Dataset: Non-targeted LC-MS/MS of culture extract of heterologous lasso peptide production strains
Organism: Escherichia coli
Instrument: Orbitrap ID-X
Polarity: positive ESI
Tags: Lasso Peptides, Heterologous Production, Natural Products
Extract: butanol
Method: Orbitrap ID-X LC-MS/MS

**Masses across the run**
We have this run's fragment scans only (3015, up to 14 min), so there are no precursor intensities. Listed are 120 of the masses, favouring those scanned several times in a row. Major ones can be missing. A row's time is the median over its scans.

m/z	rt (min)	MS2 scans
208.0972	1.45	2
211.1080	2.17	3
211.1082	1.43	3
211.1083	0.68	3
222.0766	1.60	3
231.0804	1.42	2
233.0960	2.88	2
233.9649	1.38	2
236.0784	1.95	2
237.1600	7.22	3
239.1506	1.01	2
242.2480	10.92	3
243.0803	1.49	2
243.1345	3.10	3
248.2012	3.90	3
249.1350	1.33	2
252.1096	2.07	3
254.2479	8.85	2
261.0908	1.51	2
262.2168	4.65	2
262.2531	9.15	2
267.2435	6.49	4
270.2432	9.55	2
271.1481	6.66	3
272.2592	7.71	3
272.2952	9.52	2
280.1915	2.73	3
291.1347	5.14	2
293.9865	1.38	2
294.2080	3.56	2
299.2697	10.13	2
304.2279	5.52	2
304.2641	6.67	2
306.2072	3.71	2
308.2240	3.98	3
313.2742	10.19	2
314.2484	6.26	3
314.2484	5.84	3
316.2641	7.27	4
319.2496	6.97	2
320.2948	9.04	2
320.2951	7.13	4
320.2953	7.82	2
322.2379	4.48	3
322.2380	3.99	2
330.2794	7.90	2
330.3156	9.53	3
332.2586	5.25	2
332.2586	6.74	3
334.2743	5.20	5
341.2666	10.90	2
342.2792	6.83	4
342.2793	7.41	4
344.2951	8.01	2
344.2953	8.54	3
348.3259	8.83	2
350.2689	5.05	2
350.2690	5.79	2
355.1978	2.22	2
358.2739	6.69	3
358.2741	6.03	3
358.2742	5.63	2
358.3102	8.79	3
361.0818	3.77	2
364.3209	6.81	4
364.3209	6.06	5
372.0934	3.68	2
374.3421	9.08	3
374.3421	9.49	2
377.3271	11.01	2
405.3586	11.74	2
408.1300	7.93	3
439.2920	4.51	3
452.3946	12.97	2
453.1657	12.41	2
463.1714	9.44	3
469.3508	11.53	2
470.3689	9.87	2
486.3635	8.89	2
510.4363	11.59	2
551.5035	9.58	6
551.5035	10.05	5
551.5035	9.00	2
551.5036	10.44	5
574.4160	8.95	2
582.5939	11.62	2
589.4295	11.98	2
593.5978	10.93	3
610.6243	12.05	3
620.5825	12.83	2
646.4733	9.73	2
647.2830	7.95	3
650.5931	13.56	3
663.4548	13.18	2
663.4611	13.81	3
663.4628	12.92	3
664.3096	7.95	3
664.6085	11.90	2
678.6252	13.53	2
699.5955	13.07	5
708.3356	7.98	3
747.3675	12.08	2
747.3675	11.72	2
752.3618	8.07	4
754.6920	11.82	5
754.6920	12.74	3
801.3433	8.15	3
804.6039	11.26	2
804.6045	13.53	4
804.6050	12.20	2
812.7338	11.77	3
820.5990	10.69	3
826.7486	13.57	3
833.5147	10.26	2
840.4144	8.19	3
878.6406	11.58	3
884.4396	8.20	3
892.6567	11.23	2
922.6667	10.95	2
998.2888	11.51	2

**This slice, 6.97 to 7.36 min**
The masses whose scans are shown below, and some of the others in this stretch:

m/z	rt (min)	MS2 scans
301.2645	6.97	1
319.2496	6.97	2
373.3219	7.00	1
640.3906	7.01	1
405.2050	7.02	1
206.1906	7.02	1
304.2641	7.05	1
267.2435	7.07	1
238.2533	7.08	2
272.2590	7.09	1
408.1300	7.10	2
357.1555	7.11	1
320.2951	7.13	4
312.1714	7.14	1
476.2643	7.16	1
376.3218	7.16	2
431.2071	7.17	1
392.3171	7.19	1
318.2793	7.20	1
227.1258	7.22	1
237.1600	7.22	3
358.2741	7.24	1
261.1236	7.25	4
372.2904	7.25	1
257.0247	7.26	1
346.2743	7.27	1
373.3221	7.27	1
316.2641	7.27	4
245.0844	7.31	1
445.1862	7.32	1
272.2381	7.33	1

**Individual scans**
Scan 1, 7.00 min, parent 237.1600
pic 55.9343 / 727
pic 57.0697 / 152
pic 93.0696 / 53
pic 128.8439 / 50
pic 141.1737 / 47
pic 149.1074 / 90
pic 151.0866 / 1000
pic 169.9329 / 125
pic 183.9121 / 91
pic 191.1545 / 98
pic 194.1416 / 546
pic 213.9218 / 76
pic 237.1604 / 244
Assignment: Likely formula C13H20N2O2 ([M+H]+, ion C13H21N2O2+). Estimated probability 0.71.
Peak formulas, by exact mass:
- m/z 237.1604 precursor
- m/z 194.1416 C11H18N2O+•
- m/z 191.1545 C12H19N2+
- m/z 151.0866 C8H11N2O+
- m/z 149.1074 C9H13N2+
- m/z 93.0696 C7H9+
- m/z 57.0697 C4H9+

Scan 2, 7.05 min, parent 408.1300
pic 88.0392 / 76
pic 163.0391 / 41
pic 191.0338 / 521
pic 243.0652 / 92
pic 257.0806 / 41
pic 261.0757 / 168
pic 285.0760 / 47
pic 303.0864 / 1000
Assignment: Formula candidates: C19H22NO9+, score 0.87; C20H26NO4S2+, score 0.12. If C19H22NO9+: assigned ions: 303.0864 C16H15O6+, 285.0760 C16H13O5+, 261.0757 C14H13O5+, 257.0806 C15H13O4+, 243.0652 C14H11O4+, 191.0338 C10H7O4+, 163.0391 C9H7O3+. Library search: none.

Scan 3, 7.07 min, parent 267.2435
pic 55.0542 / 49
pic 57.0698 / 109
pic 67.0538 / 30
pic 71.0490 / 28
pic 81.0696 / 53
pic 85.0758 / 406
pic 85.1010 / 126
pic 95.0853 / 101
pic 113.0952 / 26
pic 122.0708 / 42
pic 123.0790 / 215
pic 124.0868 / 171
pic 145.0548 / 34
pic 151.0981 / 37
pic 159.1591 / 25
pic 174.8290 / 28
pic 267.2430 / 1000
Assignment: Ion formula probably C16H31N2O+. This scan alone may not settle the call. Estimated probability 0.73.
Candidates for C16H30N2O [M+H]+, with the chance of each:
- 0.08 N-(3-cyanopropyl)dodecanamide, CCCCCCCCCCCC(=O)NCCCC#N
- 0.03 CCCCCCCCCCCC(=O)NC(=N)C1CC1 (in silico)
- 0.89 none of these
Peak formulas, by exact mass:
- m/z 267.2430 precursor
- m/z 113.0952 C7H13O+
- m/z 95.0853 C7H11+
- m/z 85.1010 C6H13+
- m/z 85.0758 C4H9N2+
- m/z 81.0696 C6H9+
- m/z 71.0490 C4H7O+
- m/z 67.0538 C5H7+
- m/z 57.0698 C4H9+
- m/z 55.0542 C4H7+

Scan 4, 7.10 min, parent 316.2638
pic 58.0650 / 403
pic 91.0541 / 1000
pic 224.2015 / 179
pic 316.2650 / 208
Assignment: Likely formula C21H34NO ([M]+, ion C21H34NO+). Estimated probability 0.86. Likely class: Benzene and substituted derivatives.
Candidates for C21H34NO [M]+, with the chance of each:
- 0.08 C=CC(=O)CCCCCCCCC[N+](C)(C)Cc1ccccc1 (in silico)
- 0.04 C=C(C)C(=O)CCCCCCCC[N+](C)(C)Cc1ccccc1 (in silico)
- 0.03 C=CCCCCCCCCC(=O)C[N+](C)(C)Cc1ccccc1 (in silico)
- 0.85 none of these
Peak formulas, by exact mass:
- m/z 316.2650 precursor
- m/z 224.2015 C14H26NO+
- m/z 91.0541 C7H7+
- m/z 58.0650 C3H8N+

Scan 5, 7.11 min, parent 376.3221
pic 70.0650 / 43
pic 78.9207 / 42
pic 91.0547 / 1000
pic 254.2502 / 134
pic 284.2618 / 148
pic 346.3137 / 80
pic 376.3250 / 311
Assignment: Formula candidates: C24H42NO2+, score 0.69. If right, neutral C24H41NO2, [M+H]+. If C24H42NO2+: fragments: 91.0547 C7H7+, 70.0650 C4H8N+. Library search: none.

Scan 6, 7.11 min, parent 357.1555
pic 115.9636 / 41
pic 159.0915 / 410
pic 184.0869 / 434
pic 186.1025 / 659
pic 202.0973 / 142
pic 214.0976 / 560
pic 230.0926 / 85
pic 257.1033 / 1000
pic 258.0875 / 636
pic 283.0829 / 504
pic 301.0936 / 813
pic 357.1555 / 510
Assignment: Likely formula C18H20N4O4 ([M+H]+, ion C18H21N4O4+). Estimated probability 0.70.
Candidates for C18H20N4O4 [M+H]+, with the chance of each:
- 0.14 CCCCOC(=O)Cn1c2nc(=O)[nH]c(=O)c-2nc2cc(C)c(C)cc21 (in silico)
- 0.86 none of these
Peak formulas, by exact mass:
- m/z 357.1555 precursor
- m/z 301.0936 C14H13N4O4+
- m/z 283.0829 C14H11N4O3+
- m/z 258.0875 C13H12N3O3+
- m/z 257.1033 C13H13N4O2+
- m/z 230.0926 C12H12N3O2+
- m/z 214.0976 C12H12N3O+
- m/z 202.0973 C11H12N3O+
- m/z 186.1025 C11H12N3+
- m/z 184.0869 C11H10N3+
- m/z 159.0915 C10H11N2+

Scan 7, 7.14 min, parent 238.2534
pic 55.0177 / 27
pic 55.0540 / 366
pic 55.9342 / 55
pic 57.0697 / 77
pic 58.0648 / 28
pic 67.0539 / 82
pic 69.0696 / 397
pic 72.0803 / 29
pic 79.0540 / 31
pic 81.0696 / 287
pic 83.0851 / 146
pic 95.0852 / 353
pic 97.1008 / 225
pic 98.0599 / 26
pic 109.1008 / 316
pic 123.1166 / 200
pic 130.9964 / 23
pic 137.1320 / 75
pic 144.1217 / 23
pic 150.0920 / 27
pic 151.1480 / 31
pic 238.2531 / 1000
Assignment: The ion is C16H32N+. Estimated probability 1.00.
Peak formulas, by exact mass:
- m/z 238.2531 precursor
- m/z 151.1480 C11H19+
- m/z 137.1320 C10H17+
- m/z 123.1166 C9H15+
- m/z 109.1008 C8H13+
- m/z 97.1008 C7H13+
- m/z 95.0852 C7H11+
- m/z 83.0851 C6H11+
- m/z 81.0696 C6H9+
- m/z 79.0540 C6H7+
- m/z 72.0803 C4H10N+
- m/z 69.0696 C5H9+
- m/z 67.0539 C5H7+
- m/z 58.0648 C3H8N+
- m/z 57.0697 C4H9+
- m/z 55.0540 C4H7+

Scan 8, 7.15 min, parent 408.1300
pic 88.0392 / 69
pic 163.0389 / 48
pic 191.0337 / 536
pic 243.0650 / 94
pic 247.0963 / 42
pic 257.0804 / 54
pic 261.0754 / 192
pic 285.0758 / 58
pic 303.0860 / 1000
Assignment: Formula candidates: C19H22NO9+, score 0.86; C20H26NO4S2+, score 0.13. If C19H22NO9+: fragment formulas: 303.0860 C16H15O6+, 285.0758 C16H13O5+, 261.0754 C14H13O5+, 257.0804 C15H13O4+, 247.0963 C14H15O4+, 243.0650 C14H11O4+, 191.0337 C10H7O4+, 163.0389 C9H7O3+. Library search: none.

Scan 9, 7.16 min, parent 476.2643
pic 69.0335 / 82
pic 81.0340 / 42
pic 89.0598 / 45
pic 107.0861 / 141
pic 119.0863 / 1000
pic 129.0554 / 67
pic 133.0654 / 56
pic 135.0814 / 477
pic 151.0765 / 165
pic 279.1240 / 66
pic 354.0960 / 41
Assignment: Ion formula probably C26H38NO7+. This scan alone may not settle the call. Estimated probability 0.71.
Peak formulas, by exact mass:
- m/z 133.0654 C9H9O+
- m/z 129.0554 C6H9O3+
- m/z 119.0863 C9H11+
- m/z 107.0861 C8H11+
- m/z 81.0340 C5H5O+
- m/z 69.0335 C4H5O+

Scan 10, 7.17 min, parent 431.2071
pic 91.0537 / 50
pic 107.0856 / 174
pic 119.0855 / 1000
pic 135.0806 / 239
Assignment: The ion is C24H31O7+. Estimated probability 0.98.
Peak formulas, by exact mass:
- m/z 135.0806 C9H11O+
- m/z 119.0855 C9H11+
- m/z 107.0856 C8H11+
- m/z 91.0537 C7H7+

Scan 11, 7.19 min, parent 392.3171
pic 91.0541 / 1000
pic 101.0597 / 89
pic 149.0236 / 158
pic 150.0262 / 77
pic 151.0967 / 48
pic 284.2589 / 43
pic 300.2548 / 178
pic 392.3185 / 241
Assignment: Likely formula C24H42NO3 ([M]+, ion C24H42NO3+). Estimated probability 0.73.
Peak formulas, by exact mass:
- m/z 392.3185 precursor
- m/z 284.2589 C17H34NO2+
- m/z 149.0236 C8H5O3+
- m/z 101.0597 C5H9O2+
- m/z 91.0541 C7H7+

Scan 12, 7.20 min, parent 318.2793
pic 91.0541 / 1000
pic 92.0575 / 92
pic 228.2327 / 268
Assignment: Likely formula C21H36NO ([M]+, ion C21H36NO+). Estimated probability 0.77.
Candidates for C21H36NO [M]+, with the chance of each:
- 0.14 CC(=O)CCCCCCCCCC[N+](C)(C)Cc1ccccc1 (in silico)
- 0.86 none of these
Peak formulas, by exact mass:
- m/z 228.2327 C14H30NO+
- m/z 91.0541 C7H7+

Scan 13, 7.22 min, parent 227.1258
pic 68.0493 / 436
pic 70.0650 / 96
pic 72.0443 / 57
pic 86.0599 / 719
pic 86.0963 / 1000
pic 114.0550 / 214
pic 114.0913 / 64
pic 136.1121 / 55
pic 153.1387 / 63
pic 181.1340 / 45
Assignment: By mass alone: 153.1387 C9H17N2+, 136.1121 C9H14N+, 86.0963 C5H12N+, 70.0650 C4H8N+, 68.0493 C4H6N+. Commonly read as 86.0963 (leucine or isoleucine immonium), though other structures fit. Formula candidates: C8H15N6O2+, score 0.12. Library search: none.

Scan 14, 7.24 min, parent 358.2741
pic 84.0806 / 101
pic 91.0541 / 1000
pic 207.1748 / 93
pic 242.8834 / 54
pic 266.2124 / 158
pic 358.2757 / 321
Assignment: Likely formula C23H35NO2 ([M+H]+, ion C23H36NO2+). Estimated probability 0.72.
Candidates for C23H35NO2 [M+H]+, with the chance of each:
- 0.10 CCCCC(C)C=C1CN2CCCC2C(C)(OCc2ccccc2)C1O
- 0.90 none of these
Peak formulas, by exact mass:
- m/z 358.2757 precursor
- m/z 207.1748 C14H23O+
- m/z 91.0541 C7H7+
- m/z 84.0806 C5H10N+

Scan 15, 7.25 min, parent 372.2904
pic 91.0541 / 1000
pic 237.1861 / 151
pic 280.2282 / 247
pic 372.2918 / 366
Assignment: By mass alone: 91.0541 C7H7+. Commonly read as 91.0541 (benzyl or tropylium), though other structures fit. Formula candidates: C24H38NO2+, score 0.13. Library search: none.

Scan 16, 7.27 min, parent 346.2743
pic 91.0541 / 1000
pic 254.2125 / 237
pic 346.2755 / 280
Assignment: The ion is C22H36NO2+. Estimated probability 0.99.
Peak formulas, by exact mass:
- m/z 346.2755 precursor
- m/z 91.0541 C7H7+

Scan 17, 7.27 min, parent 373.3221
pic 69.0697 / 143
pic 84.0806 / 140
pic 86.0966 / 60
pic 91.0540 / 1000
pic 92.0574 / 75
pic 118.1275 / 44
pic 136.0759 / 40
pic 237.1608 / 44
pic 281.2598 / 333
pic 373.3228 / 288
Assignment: By mass alone: 91.0540 C7H7+, 86.0966 C5H12N+, 84.0806 C5H10N+, 69.0697 C5H9+. Commonly read as 91.0540 (benzyl or tropylium), though other structures fit. Formula: undetermined. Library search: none.

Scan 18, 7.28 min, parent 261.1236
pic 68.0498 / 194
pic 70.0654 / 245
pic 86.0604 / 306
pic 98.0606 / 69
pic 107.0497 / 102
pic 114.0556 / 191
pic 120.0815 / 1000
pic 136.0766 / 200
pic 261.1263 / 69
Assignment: cyclo(tyrosyl-prolyl), O=C1NC(Cc2ccc(O)cc2)C(=O)N2CCCC12 or a close isomer (C14H16N2O3, [M+H]+). Estimated probability 0.93. Likely class: Carboxylic acids and derivatives. This scan alone may not settle the call.
Peak formulas, by exact mass:
- m/z 120.0815 C8H10N+
- m/z 114.0556 C5H8NO2+
- m/z 107.0497 C7H7O+
- m/z 98.0606 C5H8NO+
- m/z 86.0604 C4H8NO+
- m/z 70.0654 C4H8N+
- m/z 68.0498 C4H6N+

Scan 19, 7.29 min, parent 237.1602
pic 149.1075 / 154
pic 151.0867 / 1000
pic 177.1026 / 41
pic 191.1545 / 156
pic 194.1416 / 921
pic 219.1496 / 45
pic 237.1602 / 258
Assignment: Likely formula C13H20N2O2 ([M+H]+, ion C13H21N2O2+). Estimated probability 0.73.
Peak formulas, by exact mass:
- m/z 237.1602 precursor
- m/z 219.1496 C13H19N2O+
- m/z 194.1416 C11H18N2O+•
- m/z 191.1545 C12H19N2+
- m/z 177.1026 C10H13N2O+
- m/z 151.0867 C8H11N2O+
- m/z 149.1075 C9H13N2+

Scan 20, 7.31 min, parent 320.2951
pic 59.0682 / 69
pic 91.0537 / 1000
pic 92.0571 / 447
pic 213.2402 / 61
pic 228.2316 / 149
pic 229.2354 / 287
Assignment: Ion formula probably C21H38NO+. This scan alone may not settle the call. Estimated probability 0.82.
Peak formulas, by exact mass:
- m/z 228.2316 C14H30NO+
- m/z 91.0537 C7H7+

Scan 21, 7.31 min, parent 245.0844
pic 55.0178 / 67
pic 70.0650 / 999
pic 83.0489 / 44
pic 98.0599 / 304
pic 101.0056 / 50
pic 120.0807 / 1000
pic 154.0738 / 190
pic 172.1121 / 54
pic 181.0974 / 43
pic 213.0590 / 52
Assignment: By mass alone: 55.0178 C3H3O+. Formula: undetermined. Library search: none.

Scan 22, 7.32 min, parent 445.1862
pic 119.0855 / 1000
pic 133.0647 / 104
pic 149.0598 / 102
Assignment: Likely formula C24H28O8 ([M+H]+, ion C24H29O8+). Estimated probability 0.89.
Peak formulas, by exact mass:
- m/z 149.0598 C9H9O2+
- m/z 133.0647 C9H9O+
- m/z 119.0855 C9H11+

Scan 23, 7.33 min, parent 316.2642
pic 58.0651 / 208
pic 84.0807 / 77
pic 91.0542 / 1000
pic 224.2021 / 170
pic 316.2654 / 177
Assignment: Likely formula C21H34NO ([M]+, ion C21H34NO+). Estimated probability 0.86. Likely class: Benzene and substituted derivatives.
Candidates for C21H34NO [M]+, with the chance of each:
- 0.08 C=CC(=O)CCCCCCCCC[N+](C)(C)Cc1ccccc1 (in silico)
- 0.04 C=C(C)C(=O)CCCCCCCC[N+](C)(C)Cc1ccccc1 (in silico)
- 0.03 C=CCCCCCCCCC(=O)C[N+](C)(C)Cc1ccccc1 (in silico)
- 0.85 none of these
Peak formulas, by exact mass:
- m/z 316.2654 precursor
- m/z 91.0542 C7H7+
- m/z 84.0807 C5H10N+
- m/z 58.0651 C3H8N+

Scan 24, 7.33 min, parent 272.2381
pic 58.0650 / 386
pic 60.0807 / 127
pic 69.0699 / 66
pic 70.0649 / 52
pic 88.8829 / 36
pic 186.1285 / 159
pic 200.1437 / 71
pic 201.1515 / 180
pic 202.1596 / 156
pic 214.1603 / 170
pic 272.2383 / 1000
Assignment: By mass alone: 70.0649 C4H8N+, 69.0699 C5H9+, 60.0807 C3H10N+, 58.0650 C3H8N+. Formula: undetermined. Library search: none.

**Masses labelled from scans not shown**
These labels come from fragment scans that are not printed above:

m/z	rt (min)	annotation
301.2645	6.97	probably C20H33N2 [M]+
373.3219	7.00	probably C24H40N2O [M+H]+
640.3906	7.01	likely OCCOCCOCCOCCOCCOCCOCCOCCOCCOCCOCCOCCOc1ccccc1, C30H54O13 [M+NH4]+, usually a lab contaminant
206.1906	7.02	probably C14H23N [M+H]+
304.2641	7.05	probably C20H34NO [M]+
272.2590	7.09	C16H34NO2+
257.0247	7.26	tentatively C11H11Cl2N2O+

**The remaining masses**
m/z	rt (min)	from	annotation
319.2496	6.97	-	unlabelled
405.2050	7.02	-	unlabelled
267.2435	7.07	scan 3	tentatively C16H31N2O+
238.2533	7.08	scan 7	C16H32N+
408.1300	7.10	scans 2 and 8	unlabelled
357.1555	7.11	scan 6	probably C18H20N4O4 [M+H]+
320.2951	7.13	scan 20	tentatively C21H38NO+
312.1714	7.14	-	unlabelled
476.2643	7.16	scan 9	tentatively C26H38NO7+
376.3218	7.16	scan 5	unlabelled
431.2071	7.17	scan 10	C24H31O7+
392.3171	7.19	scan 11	probably C24H42NO3 [M]+
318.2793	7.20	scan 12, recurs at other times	probably C21H36NO [M]+ (perhaps background, or a peak's tail)
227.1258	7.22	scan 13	unlabelled
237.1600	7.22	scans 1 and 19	probably C13H20N2O2 [M+H]+
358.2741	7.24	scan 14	probably C23H35NO2 [M+H]+
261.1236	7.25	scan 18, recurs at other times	likely cyclo(tyrosyl-prolyl) or an isomer, C14H16N2O3 [M+H]+ (perhaps background, or a peak's tail)
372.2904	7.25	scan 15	unlabelled
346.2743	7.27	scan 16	C22H36NO2+
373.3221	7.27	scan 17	unlabelled
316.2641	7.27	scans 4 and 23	probably C21H34NO [M]+
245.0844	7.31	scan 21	unlabelled
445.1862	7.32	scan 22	probably C24H28O8 [M+H]+
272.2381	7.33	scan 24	unlabelled